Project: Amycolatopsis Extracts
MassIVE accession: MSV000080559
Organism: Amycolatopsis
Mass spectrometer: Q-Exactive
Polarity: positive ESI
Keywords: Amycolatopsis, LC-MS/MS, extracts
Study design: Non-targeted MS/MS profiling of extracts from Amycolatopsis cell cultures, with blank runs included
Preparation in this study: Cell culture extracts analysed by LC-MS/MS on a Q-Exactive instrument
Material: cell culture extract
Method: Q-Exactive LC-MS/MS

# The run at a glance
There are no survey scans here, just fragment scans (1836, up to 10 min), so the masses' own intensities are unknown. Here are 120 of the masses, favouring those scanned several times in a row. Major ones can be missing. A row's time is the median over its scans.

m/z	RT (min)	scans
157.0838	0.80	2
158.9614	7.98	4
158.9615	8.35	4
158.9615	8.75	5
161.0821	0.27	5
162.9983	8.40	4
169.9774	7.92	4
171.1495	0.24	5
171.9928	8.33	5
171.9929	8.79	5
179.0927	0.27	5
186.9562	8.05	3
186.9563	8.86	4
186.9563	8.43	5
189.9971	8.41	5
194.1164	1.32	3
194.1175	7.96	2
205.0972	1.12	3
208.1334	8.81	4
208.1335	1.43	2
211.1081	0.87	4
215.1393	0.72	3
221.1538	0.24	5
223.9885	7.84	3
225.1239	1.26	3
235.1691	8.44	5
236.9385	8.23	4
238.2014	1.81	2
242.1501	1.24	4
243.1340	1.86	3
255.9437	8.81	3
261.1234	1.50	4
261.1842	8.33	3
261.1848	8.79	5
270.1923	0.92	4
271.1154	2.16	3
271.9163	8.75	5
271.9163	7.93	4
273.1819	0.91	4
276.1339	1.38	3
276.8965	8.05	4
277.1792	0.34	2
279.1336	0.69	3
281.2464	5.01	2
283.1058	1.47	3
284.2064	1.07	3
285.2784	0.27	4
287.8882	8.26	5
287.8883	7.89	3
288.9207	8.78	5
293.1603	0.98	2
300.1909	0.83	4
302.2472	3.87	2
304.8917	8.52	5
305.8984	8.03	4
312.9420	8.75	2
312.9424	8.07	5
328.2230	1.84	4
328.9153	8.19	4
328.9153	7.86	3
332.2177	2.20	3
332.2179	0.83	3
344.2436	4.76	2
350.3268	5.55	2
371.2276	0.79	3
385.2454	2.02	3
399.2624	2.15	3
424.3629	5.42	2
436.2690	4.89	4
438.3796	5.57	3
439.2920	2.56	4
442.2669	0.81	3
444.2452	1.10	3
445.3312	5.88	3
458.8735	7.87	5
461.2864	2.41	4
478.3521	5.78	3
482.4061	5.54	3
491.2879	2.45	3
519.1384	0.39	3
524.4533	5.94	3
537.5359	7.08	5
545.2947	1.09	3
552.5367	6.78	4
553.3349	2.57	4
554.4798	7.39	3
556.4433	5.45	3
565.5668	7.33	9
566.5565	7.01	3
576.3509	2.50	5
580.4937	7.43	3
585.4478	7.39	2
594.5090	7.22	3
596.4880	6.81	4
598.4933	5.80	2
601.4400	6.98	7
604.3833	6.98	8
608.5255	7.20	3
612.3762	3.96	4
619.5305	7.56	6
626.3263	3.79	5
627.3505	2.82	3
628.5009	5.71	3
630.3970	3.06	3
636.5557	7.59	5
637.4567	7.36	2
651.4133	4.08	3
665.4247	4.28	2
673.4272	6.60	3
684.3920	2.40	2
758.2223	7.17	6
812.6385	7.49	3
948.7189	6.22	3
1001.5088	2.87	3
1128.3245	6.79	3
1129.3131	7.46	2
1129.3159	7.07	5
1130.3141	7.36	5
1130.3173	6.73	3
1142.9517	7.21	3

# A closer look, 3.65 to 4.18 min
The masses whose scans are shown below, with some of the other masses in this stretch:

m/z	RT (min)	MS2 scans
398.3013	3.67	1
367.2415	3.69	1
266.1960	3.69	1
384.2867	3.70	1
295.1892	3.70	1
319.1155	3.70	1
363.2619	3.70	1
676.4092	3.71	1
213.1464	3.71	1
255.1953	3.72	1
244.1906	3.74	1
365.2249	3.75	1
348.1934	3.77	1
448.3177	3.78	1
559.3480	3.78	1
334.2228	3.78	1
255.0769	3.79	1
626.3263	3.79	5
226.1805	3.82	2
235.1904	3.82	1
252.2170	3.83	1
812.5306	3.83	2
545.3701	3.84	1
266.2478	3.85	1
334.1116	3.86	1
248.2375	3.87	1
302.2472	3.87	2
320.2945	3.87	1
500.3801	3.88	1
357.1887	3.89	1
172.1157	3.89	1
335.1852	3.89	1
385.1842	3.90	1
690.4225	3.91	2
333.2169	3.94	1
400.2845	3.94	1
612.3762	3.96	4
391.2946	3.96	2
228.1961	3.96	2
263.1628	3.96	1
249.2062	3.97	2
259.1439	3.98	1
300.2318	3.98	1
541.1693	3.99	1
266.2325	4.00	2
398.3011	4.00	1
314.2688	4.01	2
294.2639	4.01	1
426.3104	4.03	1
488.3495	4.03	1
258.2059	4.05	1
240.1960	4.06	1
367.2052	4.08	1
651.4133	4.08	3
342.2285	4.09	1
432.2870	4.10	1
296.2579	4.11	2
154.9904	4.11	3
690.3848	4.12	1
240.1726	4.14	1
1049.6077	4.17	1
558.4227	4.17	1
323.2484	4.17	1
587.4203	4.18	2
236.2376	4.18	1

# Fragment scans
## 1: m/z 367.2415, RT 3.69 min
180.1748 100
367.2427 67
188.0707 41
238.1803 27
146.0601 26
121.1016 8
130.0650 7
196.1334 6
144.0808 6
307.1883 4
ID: Tentative composition C20H35N2O2S+.
Assigned peaks:
121.1016 C9H13+
130.0650 C9H8N+
144.0808 C10H10N+
146.0601 C9H8NO+
180.1748 C12H22N+
188.0707 C11H10NO2+
196.1334 C11H18NO2+
238.1803 C14H24NO2+
367.2427 precursor

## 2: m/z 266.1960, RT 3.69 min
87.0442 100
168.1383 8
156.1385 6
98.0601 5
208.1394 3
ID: Ranked ion formulas (unconfirmed): C12H28NO5+ 0.85. Assuming C12H28NO5+: fragments: 168.1383 C10H18NO+, 156.1385 C9H18NO+, 87.0442 C4H7O2+.

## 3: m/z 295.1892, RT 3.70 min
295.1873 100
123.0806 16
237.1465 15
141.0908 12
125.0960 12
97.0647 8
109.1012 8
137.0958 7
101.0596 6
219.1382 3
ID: Small ions: 123.0806 C8H11O+, 109.1012 C8H13+, 101.0596 C5H9O2+, 97.0647 C6H9O+.

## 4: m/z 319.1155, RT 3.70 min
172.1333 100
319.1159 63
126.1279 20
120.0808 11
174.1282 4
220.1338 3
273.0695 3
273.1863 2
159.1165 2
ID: Small ions: 172.1333 C9H18NO2+, 126.1279 C8H16N+, 120.0808 C8H10N+. Ranked ion formulas (unconfirmed): C13H23N2O3S2+ 0.15.

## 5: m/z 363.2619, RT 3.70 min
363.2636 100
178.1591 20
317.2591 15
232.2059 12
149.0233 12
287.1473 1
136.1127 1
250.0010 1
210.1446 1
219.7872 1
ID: Ion formula C21H35N2O3+; adduct and structure open.
Assigned peaks:
136.1127 C9H14N+
149.0233 C8H5O3+
178.1591 C12H20N+
232.2059 C16H26N+
317.2591 C20H33N2O+ (loss of CH2O2)
363.2636 precursor

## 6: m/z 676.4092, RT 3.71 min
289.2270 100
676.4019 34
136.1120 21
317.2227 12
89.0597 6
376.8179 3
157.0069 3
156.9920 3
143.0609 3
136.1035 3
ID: Small ions: 136.1120 C9H14N+, 89.0597 C4H9O2+.

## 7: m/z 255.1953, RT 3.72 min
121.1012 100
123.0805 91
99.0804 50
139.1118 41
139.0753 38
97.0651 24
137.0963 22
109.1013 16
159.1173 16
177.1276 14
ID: Likely formula C15H26O3 ([M+H]+, ion C15H27O3+).
Assigned peaks:
97.0651 C6H9O+
99.0804 C6H11O+
109.1013 C8H13+
121.1012 C9H13+
123.0805 C8H11O+
137.0963 C9H13O+
139.0753 C8H11O2+
139.1118 C9H15O+
159.1173 C12H15+
177.1276 C12H17O+

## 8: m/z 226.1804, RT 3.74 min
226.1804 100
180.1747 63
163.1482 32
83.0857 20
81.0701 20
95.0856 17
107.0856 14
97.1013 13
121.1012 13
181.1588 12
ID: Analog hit: Brassylic acid | O=C(O)CCCCCCCCCCCC(=O)O | [M+H-H2O]+ | delta -0.9840 | +HN -O. Ion formula C13H24NO2+. Likely change: O replaced by NH (such as acid to amide). The scaffold is a hypothesis.
Assigned peaks:
81.0701 C6H9+
83.0857 C6H11+
95.0856 C7H11+
97.1013 C7H13+
107.0856 C8H11+
121.1012 C9H13+
163.1482 C12H19+ (loss of CH5NO2)
180.1747 C12H22N+ (loss of CH2O2)
181.1588 C12H21O+ (loss of CH3NO)
226.1804 precursor

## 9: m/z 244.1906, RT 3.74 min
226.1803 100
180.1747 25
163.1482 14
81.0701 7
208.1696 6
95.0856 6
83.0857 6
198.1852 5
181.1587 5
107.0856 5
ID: Likely formula C13H25NO3 ([M+H]+, ion C13H26NO3+).
Assigned peaks:
81.0701 C6H9+
83.0857 C6H11+
95.0856 C7H11+
107.0856 C8H11+
163.1482 C12H19+
180.1747 C12H22N+ (loss of CH2O2 + H2O)
181.1587 C12H21O+ (loss of CH5NO2)
198.1852 C12H24NO+ (loss of CH2O2)
208.1696 C13H22NO+ (loss of 2 H2O)
226.1803 C13H24NO2+ (loss of H2O)
Ranked candidates for C13H25NO3 [M+H]+:
13-amino-13-oxotridecanoic acid, NC(=O)CCCCCCCCCCCC(=O)O (in silico) (0.21)
something else (0.79)

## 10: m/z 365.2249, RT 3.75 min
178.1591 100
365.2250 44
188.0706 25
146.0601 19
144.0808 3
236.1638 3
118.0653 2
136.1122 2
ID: Ion formula C23H29N2O2+; adduct and structure open.
Assigned peaks:
146.0601 C9H8NO+
178.1591 C12H20N+
188.0706 C11H10NO2+
365.2250 precursor

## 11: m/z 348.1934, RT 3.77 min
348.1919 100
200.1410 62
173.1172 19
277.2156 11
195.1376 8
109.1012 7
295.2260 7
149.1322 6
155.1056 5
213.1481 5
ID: Small ions: 149.1322 C11H17+, 109.1012 C8H13+. Ranked ion formulas (unconfirmed): C16H31NO5P+ 0.33.

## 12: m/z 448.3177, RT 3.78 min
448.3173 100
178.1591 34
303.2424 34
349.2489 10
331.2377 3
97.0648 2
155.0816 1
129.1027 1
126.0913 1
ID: Tentative composition C25H42N3O4+.
Assigned peaks:
97.0648 C6H9O+
178.1591 C12H20N+
303.2424 C19H31N2O+
331.2377 C20H31N2O2+
349.2489 C20H33N2O3+ (loss of C5H9NO)
448.3173 precursor

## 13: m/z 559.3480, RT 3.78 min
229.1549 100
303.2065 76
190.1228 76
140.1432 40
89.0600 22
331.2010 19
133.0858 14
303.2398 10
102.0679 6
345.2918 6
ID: Small ions: 140.1432 C9H18N+, 89.0600 C4H9O2+. Often a marker: 89.0600 (polyethylene glycol unit); isomers are possible.

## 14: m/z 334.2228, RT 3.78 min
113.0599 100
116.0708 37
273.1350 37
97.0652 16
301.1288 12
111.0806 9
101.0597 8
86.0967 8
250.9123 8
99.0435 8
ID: Tentative composition C16H32NO6+. This spectrum alone may not be enough to confirm it.
Assigned peaks:
97.0652 C6H9O+
99.0435 C5H7O2+
101.0597 C5H9O2+
111.0806 C7H11O+
113.0599 C6H9O2+

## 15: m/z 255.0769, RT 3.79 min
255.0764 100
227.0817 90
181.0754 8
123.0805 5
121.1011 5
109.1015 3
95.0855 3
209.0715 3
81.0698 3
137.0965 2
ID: Ion formula C14H11N2O3+; adduct and structure open.
Assigned peaks:
181.0754 C12H9N2+ (loss of C2H2O3)
227.0817 C13H11N2O2+ (loss of CO)
255.0764 precursor

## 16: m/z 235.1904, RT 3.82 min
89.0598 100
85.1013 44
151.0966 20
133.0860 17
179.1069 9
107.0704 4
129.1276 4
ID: Ion formula C12H27O4+; adduct and structure open.
Assigned peaks:
85.1013 C6H13+
89.0598 C4H9O2+
133.0860 C6H13O3+
151.0966 C6H15O4+ (loss of C6H12)

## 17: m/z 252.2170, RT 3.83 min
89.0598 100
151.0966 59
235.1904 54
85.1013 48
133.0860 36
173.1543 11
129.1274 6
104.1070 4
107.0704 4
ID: Likely formula C12H26O4 ([M+NH4]+, ion C12H30NO4+). Class: Organooxygen compounds.
Assigned peaks:
85.1013 C6H13+
89.0598 C4H9O2+
129.1274 C8H17O+
133.0860 C6H13O3+
151.0966 C6H15O4+
173.1543 C10H21O2+
235.1904 C12H27O4+ (loss of NH3)

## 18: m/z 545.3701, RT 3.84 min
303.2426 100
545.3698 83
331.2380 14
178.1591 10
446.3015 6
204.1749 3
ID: Ranked ion formulas (unconfirmed): C30H49N4O5+ 0.24.

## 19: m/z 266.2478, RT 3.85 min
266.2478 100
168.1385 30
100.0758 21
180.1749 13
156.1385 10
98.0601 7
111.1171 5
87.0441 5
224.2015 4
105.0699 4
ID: Ion formula C17H32NO+; adduct and structure open.
Assigned peaks:
98.0601 C5H8NO+
100.0758 C5H10NO+
105.0699 C8H9+
111.1171 C8H15+
156.1385 C9H18NO+
168.1385 C10H18NO+ (loss of C7H14)
180.1749 C12H22N+ (loss of C5H10O)
224.2015 C14H26NO+ (loss of C3H6)
266.2478 precursor

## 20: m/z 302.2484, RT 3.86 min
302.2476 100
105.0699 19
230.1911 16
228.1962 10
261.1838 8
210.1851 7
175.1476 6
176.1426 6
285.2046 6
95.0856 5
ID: Ion formula C20H32NO+; adduct and structure open.
Assigned peaks:
95.0856 C7H11+
105.0699 C8H9+
175.1476 C13H19+
176.1426 C12H18N+
210.1851 C13H24NO+ (loss of C7H8)
230.1911 C16H24N+ (loss of C4H8O)
302.2476 precursor

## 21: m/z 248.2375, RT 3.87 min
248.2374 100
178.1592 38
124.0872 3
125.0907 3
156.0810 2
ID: Ion formula C17H30N+; adduct and structure open.
Assigned peaks:
178.1592 C12H20N+ (loss of C5H10)
248.2374 precursor

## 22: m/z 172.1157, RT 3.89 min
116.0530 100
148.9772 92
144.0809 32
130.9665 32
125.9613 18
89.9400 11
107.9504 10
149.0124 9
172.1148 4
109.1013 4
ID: Mass differences fit C4H8 to 116.0530.

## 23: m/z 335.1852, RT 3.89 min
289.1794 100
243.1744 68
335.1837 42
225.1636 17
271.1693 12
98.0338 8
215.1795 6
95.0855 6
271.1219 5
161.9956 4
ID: Likely formula C19H26O5 ([M+H]+, ion C19H27O5+).
Assigned peaks:
95.0855 C7H11+
215.1795 C16H23+
225.1636 C17H21+
243.1744 C17H23O+ (loss of C2H4O4)
271.1693 C18H23O2+ (loss of CH2O2 + H2O)
289.1794 C18H25O3+ (loss of CH2O2)
335.1837 precursor

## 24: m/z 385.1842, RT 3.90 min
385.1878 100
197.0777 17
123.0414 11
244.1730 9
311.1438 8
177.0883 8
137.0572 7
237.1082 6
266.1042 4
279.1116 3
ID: No confident match or formula.

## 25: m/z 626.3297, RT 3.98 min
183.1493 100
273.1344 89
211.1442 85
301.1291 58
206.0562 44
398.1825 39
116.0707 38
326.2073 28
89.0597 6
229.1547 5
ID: Likely formula C31H43N7O7 ([M+H]+, ion C31H44N7O7+).
Assigned peaks:
116.0707 C5H10NO2+
183.1493 C10H19N2O+
206.0562 C9H8N3O3+
211.1442 C11H19N2O2+
229.1547 C11H21N2O3+
326.2073 C16H28N3O4+
398.1825 C20H24N5O4+

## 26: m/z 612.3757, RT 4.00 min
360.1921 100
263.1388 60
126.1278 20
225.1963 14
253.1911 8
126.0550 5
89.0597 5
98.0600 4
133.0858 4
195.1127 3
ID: Small ions: 126.1278 C8H16N+, 126.0550 C6H8NO2+.

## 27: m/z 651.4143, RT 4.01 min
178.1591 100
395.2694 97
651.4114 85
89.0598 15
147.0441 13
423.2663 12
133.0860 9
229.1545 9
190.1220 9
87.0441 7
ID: Small ions: 133.0860 C6H13O3+, 89.0598 C4H9O2+, 87.0441 C4H7O2+.

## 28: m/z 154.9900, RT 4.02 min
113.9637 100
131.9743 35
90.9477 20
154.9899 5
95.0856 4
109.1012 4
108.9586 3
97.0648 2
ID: Reads as iron adduct ion (FeC4H7N2O+).

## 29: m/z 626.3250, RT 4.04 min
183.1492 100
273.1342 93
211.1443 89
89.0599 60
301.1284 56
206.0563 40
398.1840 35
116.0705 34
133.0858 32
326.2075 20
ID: Small ions: 116.0705 C5H10NO2+, 89.0599 C4H9O2+. Often a marker: 89.0599 (polyethylene glycol unit); isomers are possible.

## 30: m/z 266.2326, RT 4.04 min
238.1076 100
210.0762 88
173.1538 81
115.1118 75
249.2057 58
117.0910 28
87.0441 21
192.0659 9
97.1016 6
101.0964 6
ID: Ion formula C13H32NO4+; adduct and structure open.
Assigned peaks:
87.0441 C4H7O2+
97.1016 C7H13+
101.0964 C6H13O+
115.1118 C7H15O+
117.0910 C6H13O2+
173.1538 C10H21O2+
249.2057 C13H29O4+ (loss of NH3)

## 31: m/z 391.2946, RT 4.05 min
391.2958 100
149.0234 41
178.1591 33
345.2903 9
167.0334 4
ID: Tentative composition C23H39N2O3+.
Assigned peaks:
149.0234 C8H5O3+
178.1591 C12H20N+
345.2903 C22H37N2O+ (loss of CH2O2)
391.2958 precursor

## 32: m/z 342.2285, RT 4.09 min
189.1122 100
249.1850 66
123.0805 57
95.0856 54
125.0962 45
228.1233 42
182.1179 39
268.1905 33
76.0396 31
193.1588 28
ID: Tentatively the lipid FA 16:2;O2 amide of glycine (C18H31NO5, [M+H]+).
Assigned peaks:
76.0396 C2H6NO2+
95.0856 C7H11+
123.0805 C8H11O+
125.0962 C8H13O+
182.1179 C10H16NO2+
189.1122 C9H17O4+
193.1588 C13H21O+
228.1233 C11H18NO4+
249.1850 C16H25O2+ (loss of C2H7NO3)
268.1905 C15H26NO3+ (loss of C3H6O2)

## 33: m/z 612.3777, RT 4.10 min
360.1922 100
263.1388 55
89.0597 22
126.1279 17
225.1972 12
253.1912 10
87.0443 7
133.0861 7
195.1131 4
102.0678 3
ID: Small ions: 133.0861 C6H13O3+, 126.1279 C8H16N+, 89.0597 C4H9O2+, 87.0443 C4H7O2+. Often a marker: 89.0597 (polyethylene glycol unit); isomers are possible.

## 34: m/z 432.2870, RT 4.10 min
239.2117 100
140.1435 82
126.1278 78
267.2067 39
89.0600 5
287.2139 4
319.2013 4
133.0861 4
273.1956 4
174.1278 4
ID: Likely formula C24H37N3O4 ([M+H]+, ion C24H38N3O4+).
Assigned peaks:
126.1278 C8H16N+
140.1435 C9H18N+
239.2117 C14H27N2O+
267.2067 C15H27N2O2+
273.1956 C17H25N2O+
319.2013 C18H27N2O3+
Ranked candidates for C24H37N3O4 [M+H]+:
CC(C)CC1NC(C(C)C)N(C(C(=O)NC(Cc2ccccc2)C(=O)O)C(C)C)C1=O (in silico) (0.11)
something else (0.89)

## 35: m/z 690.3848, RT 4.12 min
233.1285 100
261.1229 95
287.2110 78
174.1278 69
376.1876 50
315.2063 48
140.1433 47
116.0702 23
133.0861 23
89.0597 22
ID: Tentative composition C38H52N5O7+.
Assigned peaks:
116.0702 C5H10NO2+
140.1433 C9H18N+
174.1278 C12H16N+
233.1285 C13H17N2O2+
261.1229 C14H17N2O3+
287.2110 C18H27N2O+
315.2063 C19H27N2O2+
376.1876 C19H26N3O5+

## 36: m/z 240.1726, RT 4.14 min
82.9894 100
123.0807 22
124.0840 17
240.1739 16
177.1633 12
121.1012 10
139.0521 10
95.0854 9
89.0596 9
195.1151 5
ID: Small ions: 123.0807 C8H11O+, 121.1012 C9H13+, 95.0854 C7H11+. Ranked ion formulas (unconfirmed): C10H27NO3P+ 0.27.

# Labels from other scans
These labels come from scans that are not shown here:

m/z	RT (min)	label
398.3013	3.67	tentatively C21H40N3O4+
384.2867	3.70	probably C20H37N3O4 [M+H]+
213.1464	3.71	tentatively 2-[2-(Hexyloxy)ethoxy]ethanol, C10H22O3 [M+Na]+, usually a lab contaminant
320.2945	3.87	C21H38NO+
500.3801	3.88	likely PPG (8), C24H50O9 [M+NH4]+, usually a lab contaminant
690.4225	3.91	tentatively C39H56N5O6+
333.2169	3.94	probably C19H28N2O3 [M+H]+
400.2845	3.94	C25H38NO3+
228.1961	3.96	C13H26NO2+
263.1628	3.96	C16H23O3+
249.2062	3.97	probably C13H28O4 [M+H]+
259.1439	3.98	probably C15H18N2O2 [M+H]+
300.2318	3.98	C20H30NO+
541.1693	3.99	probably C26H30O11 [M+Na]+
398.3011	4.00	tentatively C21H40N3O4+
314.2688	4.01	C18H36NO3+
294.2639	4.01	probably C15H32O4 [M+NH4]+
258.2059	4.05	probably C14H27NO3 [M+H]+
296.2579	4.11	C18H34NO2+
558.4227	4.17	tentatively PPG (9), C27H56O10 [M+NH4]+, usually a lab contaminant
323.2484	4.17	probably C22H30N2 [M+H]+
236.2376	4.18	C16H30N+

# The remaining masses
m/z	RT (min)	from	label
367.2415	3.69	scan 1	tentatively C20H35N2O2S+
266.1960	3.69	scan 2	unknown
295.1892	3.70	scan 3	unknown
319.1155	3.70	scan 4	unknown
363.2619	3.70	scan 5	C21H35N2O3+
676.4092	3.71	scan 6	unknown
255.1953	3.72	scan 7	probably C15H26O3 [M+H]+
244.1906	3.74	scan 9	probably C13H25NO3 [M+H]+
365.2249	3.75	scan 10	C23H29N2O2+
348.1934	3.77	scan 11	unknown
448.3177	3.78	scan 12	tentatively C25H42N3O4+
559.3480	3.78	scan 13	unknown
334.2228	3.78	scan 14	tentatively C16H32NO6+
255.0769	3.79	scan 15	C14H11N2O3+
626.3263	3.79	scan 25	probably C31H43N7O7 [M+H]+
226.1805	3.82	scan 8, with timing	probably [M+H-H2O]+ of the molecule that gives 244.1906 (C13H25NO3)
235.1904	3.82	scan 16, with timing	probably [M+H]+ of the molecule that gives 252.2170 (C12H26O4)
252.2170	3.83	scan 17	probably C12H26O4 [M+NH4]+
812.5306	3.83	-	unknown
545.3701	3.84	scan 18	unknown
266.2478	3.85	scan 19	C17H32NO+
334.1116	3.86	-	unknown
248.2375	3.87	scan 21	C17H30N+
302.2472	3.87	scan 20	C20H32NO+
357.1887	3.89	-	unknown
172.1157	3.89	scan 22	unknown
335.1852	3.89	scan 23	probably C19H26O5 [M+H]+
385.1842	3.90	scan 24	unknown
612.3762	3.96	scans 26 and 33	unknown
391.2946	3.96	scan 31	tentatively C23H39N2O3+
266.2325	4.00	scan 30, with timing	probably [M+NH4]+ of the molecule that gives 249.2062 (C13H28O4)
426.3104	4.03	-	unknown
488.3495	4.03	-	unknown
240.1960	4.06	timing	probably [M+H-H2O]+ of the molecule that gives 258.2059 (C14H27NO3)
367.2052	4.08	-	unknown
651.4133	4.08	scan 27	unknown
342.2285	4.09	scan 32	tentatively FA 16:2;O2 amide of glycine, C18H31NO5 [M+H]+
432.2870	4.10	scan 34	probably C24H37N3O4 [M+H]+
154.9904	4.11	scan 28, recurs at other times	probably an iron adduct ion (perhaps background, or a peak's tail)
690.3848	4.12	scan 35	tentatively C38H52N5O7+
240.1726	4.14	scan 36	unknown
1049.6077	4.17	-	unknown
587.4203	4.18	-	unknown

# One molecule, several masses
- At 3.74 min, 2 masses probably come from one molecule, C13H25NO3: 244.1906 [M+H]+ and 226.1805 [M+H-H2O]+.
- At 3.83 min, 2 masses probably come from one molecule, C12H26O4: 252.2170 [M+NH4]+ and 235.1904 [M+H]+.
- At 3.97 min, 2 masses probably come from one molecule, C13H28O4: 249.2062 [M+H]+ and 266.2325 [M+NH4]+.
- At 4.05 min, 2 masses probably come from one molecule, C14H27NO3: 258.2059 [M+H]+ and 240.1960 [M+H-H2O]+.